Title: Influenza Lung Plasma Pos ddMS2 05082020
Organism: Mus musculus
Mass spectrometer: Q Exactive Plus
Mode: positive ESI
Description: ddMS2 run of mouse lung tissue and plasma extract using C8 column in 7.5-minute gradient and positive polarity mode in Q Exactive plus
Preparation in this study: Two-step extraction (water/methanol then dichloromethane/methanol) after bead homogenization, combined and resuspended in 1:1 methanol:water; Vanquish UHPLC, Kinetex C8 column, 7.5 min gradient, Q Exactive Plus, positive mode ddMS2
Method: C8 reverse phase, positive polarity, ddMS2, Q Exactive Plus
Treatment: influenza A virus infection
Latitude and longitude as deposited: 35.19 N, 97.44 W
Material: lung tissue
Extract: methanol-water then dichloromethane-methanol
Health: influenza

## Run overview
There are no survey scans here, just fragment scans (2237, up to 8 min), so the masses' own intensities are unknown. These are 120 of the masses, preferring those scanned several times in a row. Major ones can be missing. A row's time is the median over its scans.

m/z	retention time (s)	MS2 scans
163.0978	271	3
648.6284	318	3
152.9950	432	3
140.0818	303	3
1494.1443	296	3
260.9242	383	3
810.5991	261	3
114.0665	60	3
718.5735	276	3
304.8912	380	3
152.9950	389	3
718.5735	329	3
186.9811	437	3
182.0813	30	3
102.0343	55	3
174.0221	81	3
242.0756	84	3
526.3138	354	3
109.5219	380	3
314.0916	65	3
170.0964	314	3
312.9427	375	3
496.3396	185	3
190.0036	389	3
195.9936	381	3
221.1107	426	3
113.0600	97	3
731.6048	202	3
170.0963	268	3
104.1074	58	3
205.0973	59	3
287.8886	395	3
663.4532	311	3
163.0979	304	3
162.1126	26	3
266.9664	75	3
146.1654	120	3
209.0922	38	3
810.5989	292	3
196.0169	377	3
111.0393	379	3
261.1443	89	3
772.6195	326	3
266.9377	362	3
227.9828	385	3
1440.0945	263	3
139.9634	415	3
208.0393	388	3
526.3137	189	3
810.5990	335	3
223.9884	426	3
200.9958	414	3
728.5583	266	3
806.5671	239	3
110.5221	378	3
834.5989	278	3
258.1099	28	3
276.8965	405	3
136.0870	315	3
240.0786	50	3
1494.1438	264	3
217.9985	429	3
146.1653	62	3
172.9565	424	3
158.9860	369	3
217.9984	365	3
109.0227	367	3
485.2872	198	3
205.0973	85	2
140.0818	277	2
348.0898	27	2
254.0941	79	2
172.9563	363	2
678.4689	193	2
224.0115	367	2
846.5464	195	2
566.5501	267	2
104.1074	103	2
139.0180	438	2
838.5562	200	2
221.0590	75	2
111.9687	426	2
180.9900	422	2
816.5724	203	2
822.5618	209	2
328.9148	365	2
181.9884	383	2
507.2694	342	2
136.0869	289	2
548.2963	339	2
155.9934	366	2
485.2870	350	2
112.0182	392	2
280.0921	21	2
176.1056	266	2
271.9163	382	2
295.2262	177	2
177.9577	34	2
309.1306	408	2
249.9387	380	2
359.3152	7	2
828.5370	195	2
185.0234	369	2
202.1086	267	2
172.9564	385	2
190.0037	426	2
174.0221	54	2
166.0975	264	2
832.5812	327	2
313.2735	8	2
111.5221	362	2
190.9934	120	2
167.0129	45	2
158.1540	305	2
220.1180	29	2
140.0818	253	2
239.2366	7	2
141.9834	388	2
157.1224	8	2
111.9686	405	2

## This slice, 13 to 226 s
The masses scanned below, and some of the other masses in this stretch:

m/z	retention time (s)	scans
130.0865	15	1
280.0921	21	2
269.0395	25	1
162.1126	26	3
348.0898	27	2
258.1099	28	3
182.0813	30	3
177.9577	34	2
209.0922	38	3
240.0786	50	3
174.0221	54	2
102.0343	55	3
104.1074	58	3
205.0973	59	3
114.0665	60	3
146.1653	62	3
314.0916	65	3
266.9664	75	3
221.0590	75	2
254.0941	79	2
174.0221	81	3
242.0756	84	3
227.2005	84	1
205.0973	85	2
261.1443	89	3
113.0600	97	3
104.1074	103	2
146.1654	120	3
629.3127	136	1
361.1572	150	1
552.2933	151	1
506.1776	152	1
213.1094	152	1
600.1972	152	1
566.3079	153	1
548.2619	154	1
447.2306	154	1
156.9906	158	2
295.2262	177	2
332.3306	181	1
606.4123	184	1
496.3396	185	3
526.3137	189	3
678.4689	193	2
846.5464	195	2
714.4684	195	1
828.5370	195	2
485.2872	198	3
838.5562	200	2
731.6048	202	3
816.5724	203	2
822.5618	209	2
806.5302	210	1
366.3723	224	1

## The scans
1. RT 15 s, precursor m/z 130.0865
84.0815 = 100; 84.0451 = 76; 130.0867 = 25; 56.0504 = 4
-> The ion is C6H12NO2+. Confidence 1.00. Class: Carboxylic acids and derivatives. Possibly formed in the source.
Fragment ions:
  130.0867 = C6H12NO2+ (precursor)
  84.0815 = C5H10N+ (CH2O2 lost)
  84.0451 = C4H6NO+ (C2H6O lost)
  56.0504 = C3H6N+ (C3H6O2 lost)

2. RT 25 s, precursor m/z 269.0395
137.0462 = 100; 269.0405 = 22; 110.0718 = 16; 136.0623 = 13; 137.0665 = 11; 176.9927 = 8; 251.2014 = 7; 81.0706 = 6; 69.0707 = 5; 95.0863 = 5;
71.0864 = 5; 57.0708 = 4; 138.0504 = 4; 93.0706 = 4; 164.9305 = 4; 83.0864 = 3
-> Ion C6H15NaO8P+, likely [M+Na]+ of C6H15O8P; structure open. This ion alone may not settle the call. Confidence 0.83.
Fragment ions:
  269.0405 = C6H15NaO8P+ (precursor)
  176.9927 = C3H7NaO5P+ (C3H8O3 lost)
  137.0462 = C4H9O5+
  81.0706 = C6H9+
  71.0864 = C5H11+
  69.0707 = C5H9+
  57.0708 = C4H9+

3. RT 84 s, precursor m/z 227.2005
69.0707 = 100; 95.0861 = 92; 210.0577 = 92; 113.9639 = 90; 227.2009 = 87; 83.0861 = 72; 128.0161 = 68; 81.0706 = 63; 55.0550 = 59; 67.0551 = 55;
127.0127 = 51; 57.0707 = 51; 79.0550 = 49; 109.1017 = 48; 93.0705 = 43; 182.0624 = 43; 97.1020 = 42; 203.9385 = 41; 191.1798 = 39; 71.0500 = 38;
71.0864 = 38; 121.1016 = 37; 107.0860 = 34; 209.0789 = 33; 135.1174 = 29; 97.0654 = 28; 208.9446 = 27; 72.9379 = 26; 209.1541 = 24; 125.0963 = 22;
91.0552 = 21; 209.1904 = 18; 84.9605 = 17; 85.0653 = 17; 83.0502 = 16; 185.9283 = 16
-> The ion is C14H27O2+. Confidence 0.99.
Fragment ions:
  227.2009 = C14H27O2+ (precursor)
  209.1904 = C14H25O+ (H2O lost)
  191.1798 = C14H23+ (2 H2O lost)
  125.0963 = C8H13O+
  121.1016 = C9H13+
  109.1017 = C8H13+
  107.0860 = C8H11+
  97.1020 = C7H13+
  97.0654 = C6H9O+
  95.0861 = C7H11+
  93.0705 = C7H9+
  91.0552 = C7H7+
  85.0653 = C5H9O+
  83.0861 = C6H11+
  83.0502 = C5H7O+
  81.0706 = C6H9+
  79.0550 = C6H7+
  71.0864 = C5H11+
  71.0500 = C4H7O+
  69.0707 = C5H9+
  67.0551 = C5H7+
  57.0707 = C4H9+
  55.0550 = C4H7+

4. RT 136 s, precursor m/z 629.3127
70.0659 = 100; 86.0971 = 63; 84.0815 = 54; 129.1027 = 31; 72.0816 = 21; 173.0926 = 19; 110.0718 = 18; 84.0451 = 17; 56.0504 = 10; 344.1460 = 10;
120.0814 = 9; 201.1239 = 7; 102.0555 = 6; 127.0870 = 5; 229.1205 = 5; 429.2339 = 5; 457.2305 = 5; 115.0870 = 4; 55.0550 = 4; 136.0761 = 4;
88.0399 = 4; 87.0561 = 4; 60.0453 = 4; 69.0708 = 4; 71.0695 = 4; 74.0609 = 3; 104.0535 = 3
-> Small ions: 173.0926 C7H13N2O3+, 120.0814 C8H10N+, 110.0718 C5H8N3+, 102.0555 C4H8NO2+, 86.0971 C5H12N+, 84.0815 C5H10N+, 84.0451 C4H6NO+, 72.0816 C4H10N+, 70.0659 C4H8N+, 56.0504 C3H6N+. Tentative formulas, best first: C26H49N2O15+, score 0.24. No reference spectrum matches.

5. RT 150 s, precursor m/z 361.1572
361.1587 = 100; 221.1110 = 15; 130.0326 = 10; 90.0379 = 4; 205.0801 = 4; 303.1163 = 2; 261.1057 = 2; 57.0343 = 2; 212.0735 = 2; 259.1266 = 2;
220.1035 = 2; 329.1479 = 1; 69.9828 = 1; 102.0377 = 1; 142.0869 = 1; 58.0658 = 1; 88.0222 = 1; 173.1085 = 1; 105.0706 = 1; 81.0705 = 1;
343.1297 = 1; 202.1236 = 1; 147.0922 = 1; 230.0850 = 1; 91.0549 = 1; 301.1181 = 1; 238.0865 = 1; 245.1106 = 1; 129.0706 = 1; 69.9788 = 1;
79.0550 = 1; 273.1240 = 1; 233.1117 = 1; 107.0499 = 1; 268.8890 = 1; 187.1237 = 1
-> Small ions: 173.1085 C11H13N2+, 147.0922 C9H11N2+, 142.0869 C7H12NO2+, 129.0706 C10H9+, 107.0499 C7H7O+, 105.0706 C8H9+, 91.0549 C7H7+, 81.0705 C6H9+, 79.0550 C6H7+, 58.0658 C3H8N+, 57.0343 C3H5O+. Tentative formulas, best first: C19H25N2O3S+, score 0.26. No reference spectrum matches.

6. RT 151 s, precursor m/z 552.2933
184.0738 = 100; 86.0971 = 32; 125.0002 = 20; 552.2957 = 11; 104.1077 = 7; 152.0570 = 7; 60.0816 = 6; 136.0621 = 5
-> Small ions: 104.1077 C5H14NO+, 86.0971 C5H12N+, 60.0816 C3H10N+. No confident formula. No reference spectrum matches.

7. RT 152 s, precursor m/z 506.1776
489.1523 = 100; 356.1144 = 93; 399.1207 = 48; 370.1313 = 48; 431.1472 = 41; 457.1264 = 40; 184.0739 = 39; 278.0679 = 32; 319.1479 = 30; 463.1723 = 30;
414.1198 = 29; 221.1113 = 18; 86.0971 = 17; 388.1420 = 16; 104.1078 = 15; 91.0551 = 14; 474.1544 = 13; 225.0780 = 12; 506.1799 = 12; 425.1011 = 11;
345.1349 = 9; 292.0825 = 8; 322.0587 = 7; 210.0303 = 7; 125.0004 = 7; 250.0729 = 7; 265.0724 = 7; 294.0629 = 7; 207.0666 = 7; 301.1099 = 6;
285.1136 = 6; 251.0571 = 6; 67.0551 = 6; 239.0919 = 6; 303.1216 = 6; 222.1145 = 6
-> Mass differences fit CH4O to 474.1544, C2H5NO2 to 431.1472. Small ions: 104.1078 C5H14NO+, 91.0551 C7H7+, 86.0971 C5H12N+, 67.0551 C5H7+. No confident formula. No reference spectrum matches.

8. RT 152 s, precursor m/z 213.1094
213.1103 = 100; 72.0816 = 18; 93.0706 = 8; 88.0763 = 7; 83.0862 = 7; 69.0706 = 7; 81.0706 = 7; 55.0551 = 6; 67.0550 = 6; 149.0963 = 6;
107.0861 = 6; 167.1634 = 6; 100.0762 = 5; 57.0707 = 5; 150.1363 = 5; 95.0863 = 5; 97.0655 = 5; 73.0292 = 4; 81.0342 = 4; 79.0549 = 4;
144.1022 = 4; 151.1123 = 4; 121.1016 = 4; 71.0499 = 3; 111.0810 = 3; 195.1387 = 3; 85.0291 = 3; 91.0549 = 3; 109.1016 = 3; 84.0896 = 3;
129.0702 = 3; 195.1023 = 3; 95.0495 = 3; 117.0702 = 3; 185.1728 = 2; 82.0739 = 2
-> Ion C9H18NaO4+, likely [M+Na]+ of C9H18O4; structure open. This ion alone may not settle the call. Confidence 0.80.
Fragment ions:
  213.1103 = C9H18NaO4+ (precursor)
  121.1016 = C9H13+
  117.0702 = C9H9+
  111.0810 = C7H11O+
  109.1016 = C8H13+
  107.0861 = C8H11+
  97.0655 = C6H9O+
  95.0863 = C7H11+
  95.0495 = C6H7O+
  93.0706 = C7H9+
  91.0549 = C7H7+
  85.0291 = C4H5O2+
  83.0862 = C6H11+
  81.0706 = C6H9+
  81.0342 = C5H5O+
  79.0549 = C6H7+
  73.0292 = C3H5O2+
  71.0499 = C4H7O+
  69.0706 = C5H9+
  67.0550 = C5H7+
  57.0707 = C4H9+
  55.0551 = C4H7+

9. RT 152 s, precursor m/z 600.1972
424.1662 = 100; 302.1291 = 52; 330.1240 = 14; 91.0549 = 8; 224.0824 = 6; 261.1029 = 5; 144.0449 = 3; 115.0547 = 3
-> Tentatively O=C(O)C1OC(Oc2c(Cc3ccc(O)cc3)nc3c(Cc4ccccc4)nc(-c4ccc(O)cc4)cn23)C(O)C(O)C1O or a related isomer (C32H29N3O9, [M+H]+). Confidence 0.51.
Chance of each structure for C32H29N3O9 [M+H]+:
  O=C(O)C1OC(Oc2c(Cc3ccc(O)cc3)nc3c(Cc4ccccc4)nc(-c4ccc(O)cc4)cn23)C(O)C(O)C1O 0.39
  other 0.61
Fragment ions:
  424.1662 = C26H22N3O3+
  330.1240 = C17H18N2O5+•
  302.1291 = C19H16N3O+
  261.1029 = C17H13N2O+
  224.0824 = C13H10N3O+
  91.0549 = C7H7+

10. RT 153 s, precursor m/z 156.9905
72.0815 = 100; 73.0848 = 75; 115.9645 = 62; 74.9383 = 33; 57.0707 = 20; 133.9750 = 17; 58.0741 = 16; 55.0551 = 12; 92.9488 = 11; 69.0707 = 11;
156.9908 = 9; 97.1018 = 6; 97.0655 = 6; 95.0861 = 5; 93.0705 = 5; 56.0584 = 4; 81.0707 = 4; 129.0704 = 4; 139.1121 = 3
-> No confident formula. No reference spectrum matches.

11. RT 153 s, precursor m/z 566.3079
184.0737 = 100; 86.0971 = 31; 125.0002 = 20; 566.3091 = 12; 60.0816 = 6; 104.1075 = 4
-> Best ion formula, uncertain: C24H50NNaO10P+. This ion alone may not settle the call. Confidence 0.67.
Fragment ions:
  566.3091 = C24H50NNaO10P+ (precursor)
  86.0971 = C5H12N+
  60.0816 = C3H10N+

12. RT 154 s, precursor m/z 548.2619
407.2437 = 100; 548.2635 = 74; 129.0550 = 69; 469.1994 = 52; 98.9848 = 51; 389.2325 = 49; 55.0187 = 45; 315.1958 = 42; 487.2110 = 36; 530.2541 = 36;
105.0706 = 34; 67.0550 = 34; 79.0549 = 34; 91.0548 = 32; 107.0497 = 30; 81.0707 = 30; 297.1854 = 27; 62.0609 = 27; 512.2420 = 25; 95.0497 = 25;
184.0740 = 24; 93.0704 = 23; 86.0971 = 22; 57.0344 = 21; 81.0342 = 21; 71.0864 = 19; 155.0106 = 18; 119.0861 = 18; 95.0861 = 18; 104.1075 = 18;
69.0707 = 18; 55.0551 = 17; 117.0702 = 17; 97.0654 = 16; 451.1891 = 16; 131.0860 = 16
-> Best ion formula, uncertain: C25H43NO10P+. Confidence 0.75.
Fragment ions:
  548.2635 = C25H43NO10P+ (precursor)
  530.2541 = C25H41NO9P+ (H2O lost)
  512.2420 = C25H39NO8P+ (2 H2O lost)
  487.2110 = C23H36O9P+ (C2H7NO lost)
  469.1994 = C23H34O8P+
  451.1891 = C23H32O7P+
  407.2437 = C23H35O6+
  389.2325 = C16H38O8P+
  184.0740 = C5H15NO4P+
  155.0106 = C3H8O5P+
  131.0860 = C10H11+
  129.0550 = C6H9O3+
  119.0861 = C9H11+
  117.0702 = C9H9+
  107.0497 = C7H7O+
  105.0706 = C8H9+
  104.1075 = C5H14NO+
  98.9848 = H4O4P+
  97.0654 = C6H9O+
  95.0861 = C7H11+
  95.0497 = C6H7O+
  93.0704 = C7H9+
  91.0548 = C7H7+
  86.0971 = C5H12N+
  81.0707 = C6H9+
  81.0342 = C5H5O+
  79.0549 = C6H7+
  71.0864 = C5H11+
  69.0707 = C5H9+
  67.0550 = C5H7+
  62.0609 = C2H8NO+
  57.0344 = C3H5O+
  55.0551 = C4H7+
  55.0187 = C3H3O+

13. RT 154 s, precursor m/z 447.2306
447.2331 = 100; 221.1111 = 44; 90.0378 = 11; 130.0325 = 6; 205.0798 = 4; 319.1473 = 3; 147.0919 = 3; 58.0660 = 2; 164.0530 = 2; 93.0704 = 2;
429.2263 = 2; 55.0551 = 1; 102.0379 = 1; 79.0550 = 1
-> Tentative formulas, best first: C24H35N2O4S+, score 0.62. The first would be C24H34N2O4S as [M+H]+. Under C24H35N2O4S+: fragments: 221.1111 C12H17N2S+, 205.0798 C11H13N2S+, 147.0919 C9H11N2+, 130.0325 C5H8NOS+, 90.0378 C3H8NS+, 58.0660 C3H8N+. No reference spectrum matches.

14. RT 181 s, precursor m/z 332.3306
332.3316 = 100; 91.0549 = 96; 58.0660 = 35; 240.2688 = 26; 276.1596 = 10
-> The ion is C23H42N+. Confidence 1.00.
Fragment ions:
  332.3316 = C23H42N+ (precursor)
  240.2688 = C16H34N+ (C7H8 lost)
  91.0549 = C7H7+
  58.0660 = C3H8N+

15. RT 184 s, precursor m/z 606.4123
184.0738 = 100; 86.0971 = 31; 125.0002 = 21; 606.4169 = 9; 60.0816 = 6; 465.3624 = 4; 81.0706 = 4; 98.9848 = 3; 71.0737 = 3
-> Ion C31H61NO8P+, likely [M+H]+ of C31H60NO8P; structure open. Confidence 0.97.
Fragment ions:
  606.4169 = C31H61NO8P+ (precursor)
  184.0738 = C5H15NO4P+
  125.0002 = C2H6O4P+
  86.0971 = C5H12N+
  60.0816 = C3H10N+

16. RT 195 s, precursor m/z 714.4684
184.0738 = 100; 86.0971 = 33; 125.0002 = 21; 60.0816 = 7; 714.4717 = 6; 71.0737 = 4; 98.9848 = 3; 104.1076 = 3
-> The ion is C38H69NO9P+. Confidence 0.90.
Fragment ions:
  714.4717 = C38H69NO9P+ (precursor)
  184.0738 = C5H15NO4P+
  125.0002 = C2H6O4P+
  86.0971 = C5H12N+
  60.0816 = C3H10N+

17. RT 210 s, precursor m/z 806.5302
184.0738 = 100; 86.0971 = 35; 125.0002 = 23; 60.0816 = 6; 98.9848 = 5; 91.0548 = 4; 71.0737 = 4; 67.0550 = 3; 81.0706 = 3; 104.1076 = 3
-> Best ion formula, uncertain: C45H77NO9P+. Confidence 0.64.
Fragment ions:
  184.0738 = C5H15NO4P+
  125.0002 = C2H6O4P+
  98.9848 = H4O4P+
  91.0548 = C7H7+
  86.0971 = C5H12N+
  60.0816 = C3H10N+

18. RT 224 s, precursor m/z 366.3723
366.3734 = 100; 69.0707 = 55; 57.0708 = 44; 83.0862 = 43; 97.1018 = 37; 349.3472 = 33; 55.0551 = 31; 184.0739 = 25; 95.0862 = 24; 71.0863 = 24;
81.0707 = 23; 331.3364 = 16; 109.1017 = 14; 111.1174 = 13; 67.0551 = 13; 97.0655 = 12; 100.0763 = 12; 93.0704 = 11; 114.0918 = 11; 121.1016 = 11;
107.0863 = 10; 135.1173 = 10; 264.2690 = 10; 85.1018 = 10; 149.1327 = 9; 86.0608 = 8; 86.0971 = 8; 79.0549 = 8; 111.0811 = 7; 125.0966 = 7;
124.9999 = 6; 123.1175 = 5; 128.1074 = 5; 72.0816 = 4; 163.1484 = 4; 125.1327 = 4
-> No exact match. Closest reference: FA 18:1 amide ([M+H]+ 282.2791), shifted by +84.0939 (+C6H12). Likely C24H47NO, observed as [M+H]+. Likely change: C6H12 more (longer chain).
Fragment ions:
  366.3734 = C24H48NO+ (precursor)
  349.3472 = C24H45O+ (NH3 lost)
  331.3364 = C24H43+ (H2O + NH3 lost)
  163.1484 = C12H19+
  149.1327 = C11H17+
  135.1173 = C10H15+
  128.1074 = C7H14NO+
  125.1327 = C9H17+
  125.0966 = C8H13O+
  123.1175 = C9H15+
  121.1016 = C9H13+
  114.0918 = C6H12NO+
  111.1174 = C8H15+
  111.0811 = C7H11O+
  109.1017 = C8H13+
  107.0863 = C8H11+
  100.0763 = C5H10NO+
  97.1018 = C7H13+
  97.0655 = C6H9O+
  95.0862 = C7H11+
  93.0704 = C7H9+
  86.0608 = C4H8NO+
  85.1018 = C6H13+
  83.0862 = C6H11+
  81.0707 = C6H9+
  79.0549 = C6H7+
  72.0816 = C4H10N+
  71.0863 = C5H11+
  69.0707 = C5H9+
  67.0551 = C5H7+
  57.0708 = C4H9+
  55.0551 = C4H7+

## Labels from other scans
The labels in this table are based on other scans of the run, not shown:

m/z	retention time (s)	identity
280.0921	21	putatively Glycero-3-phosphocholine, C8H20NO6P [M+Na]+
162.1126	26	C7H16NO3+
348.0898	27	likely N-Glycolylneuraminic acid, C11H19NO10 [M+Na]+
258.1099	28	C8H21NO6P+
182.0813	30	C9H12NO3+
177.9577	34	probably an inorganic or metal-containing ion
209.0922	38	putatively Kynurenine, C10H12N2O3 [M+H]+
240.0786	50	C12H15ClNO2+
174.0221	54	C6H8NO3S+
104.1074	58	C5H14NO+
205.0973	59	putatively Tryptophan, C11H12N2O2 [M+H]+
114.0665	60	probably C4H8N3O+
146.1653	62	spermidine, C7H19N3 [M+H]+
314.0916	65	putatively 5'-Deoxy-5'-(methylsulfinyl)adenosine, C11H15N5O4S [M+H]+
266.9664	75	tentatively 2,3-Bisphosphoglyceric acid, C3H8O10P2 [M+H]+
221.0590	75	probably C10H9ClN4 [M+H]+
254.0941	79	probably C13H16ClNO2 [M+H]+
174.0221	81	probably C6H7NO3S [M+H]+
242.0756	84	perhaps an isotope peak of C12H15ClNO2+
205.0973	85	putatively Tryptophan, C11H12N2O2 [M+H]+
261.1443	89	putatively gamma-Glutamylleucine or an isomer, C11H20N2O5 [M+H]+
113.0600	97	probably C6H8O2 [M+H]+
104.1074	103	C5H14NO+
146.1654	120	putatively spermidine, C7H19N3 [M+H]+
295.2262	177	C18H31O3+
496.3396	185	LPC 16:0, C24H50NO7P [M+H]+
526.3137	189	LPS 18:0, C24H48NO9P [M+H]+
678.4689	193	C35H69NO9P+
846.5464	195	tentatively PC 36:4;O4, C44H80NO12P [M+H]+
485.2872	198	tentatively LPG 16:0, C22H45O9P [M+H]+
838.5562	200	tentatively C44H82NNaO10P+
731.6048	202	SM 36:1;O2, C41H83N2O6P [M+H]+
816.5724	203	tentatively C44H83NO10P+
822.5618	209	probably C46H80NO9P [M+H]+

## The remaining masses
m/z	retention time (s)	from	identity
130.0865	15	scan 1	C6H12NO2+
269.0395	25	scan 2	probably C6H15O8P [M+Na]+
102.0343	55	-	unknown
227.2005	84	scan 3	C14H27O2+
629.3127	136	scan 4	unknown
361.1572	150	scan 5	unknown
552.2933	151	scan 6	unknown
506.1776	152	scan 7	unknown
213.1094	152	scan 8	probably C9H18O4 [M+Na]+
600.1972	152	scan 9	tentatively O=C(O)C1OC(Oc2c(Cc3ccc(O)cc3)nc3c(Cc4ccccc4)nc(-c4ccc(O)cc4)cn23)C(O)C(O)C1O or an isomer, C32H29N3O9 [M+H]+
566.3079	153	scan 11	tentatively C24H50NNaO10P+
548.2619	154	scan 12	tentatively C25H43NO10P+
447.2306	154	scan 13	unknown
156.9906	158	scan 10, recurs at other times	unknown (perhaps background, or a peak's tail)
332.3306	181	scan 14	C23H42N+
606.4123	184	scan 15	probably C31H60NO8P [M+H]+
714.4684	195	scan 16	C38H69NO9P+
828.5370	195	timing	probably [M+H-H2O]+ of the molecule that gives 846.5464 (tentatively PC 36:4;O4)
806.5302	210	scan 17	tentatively C45H77NO9P+
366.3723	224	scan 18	probably C24H47NO [M+H]+

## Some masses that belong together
- At 195 s, 2 masses probably come from one molecule, tentatively PC 36:4;O4 (C44H80NO12P): 846.5464 [M+H]+ and 828.5370 [M+H-H2O]+.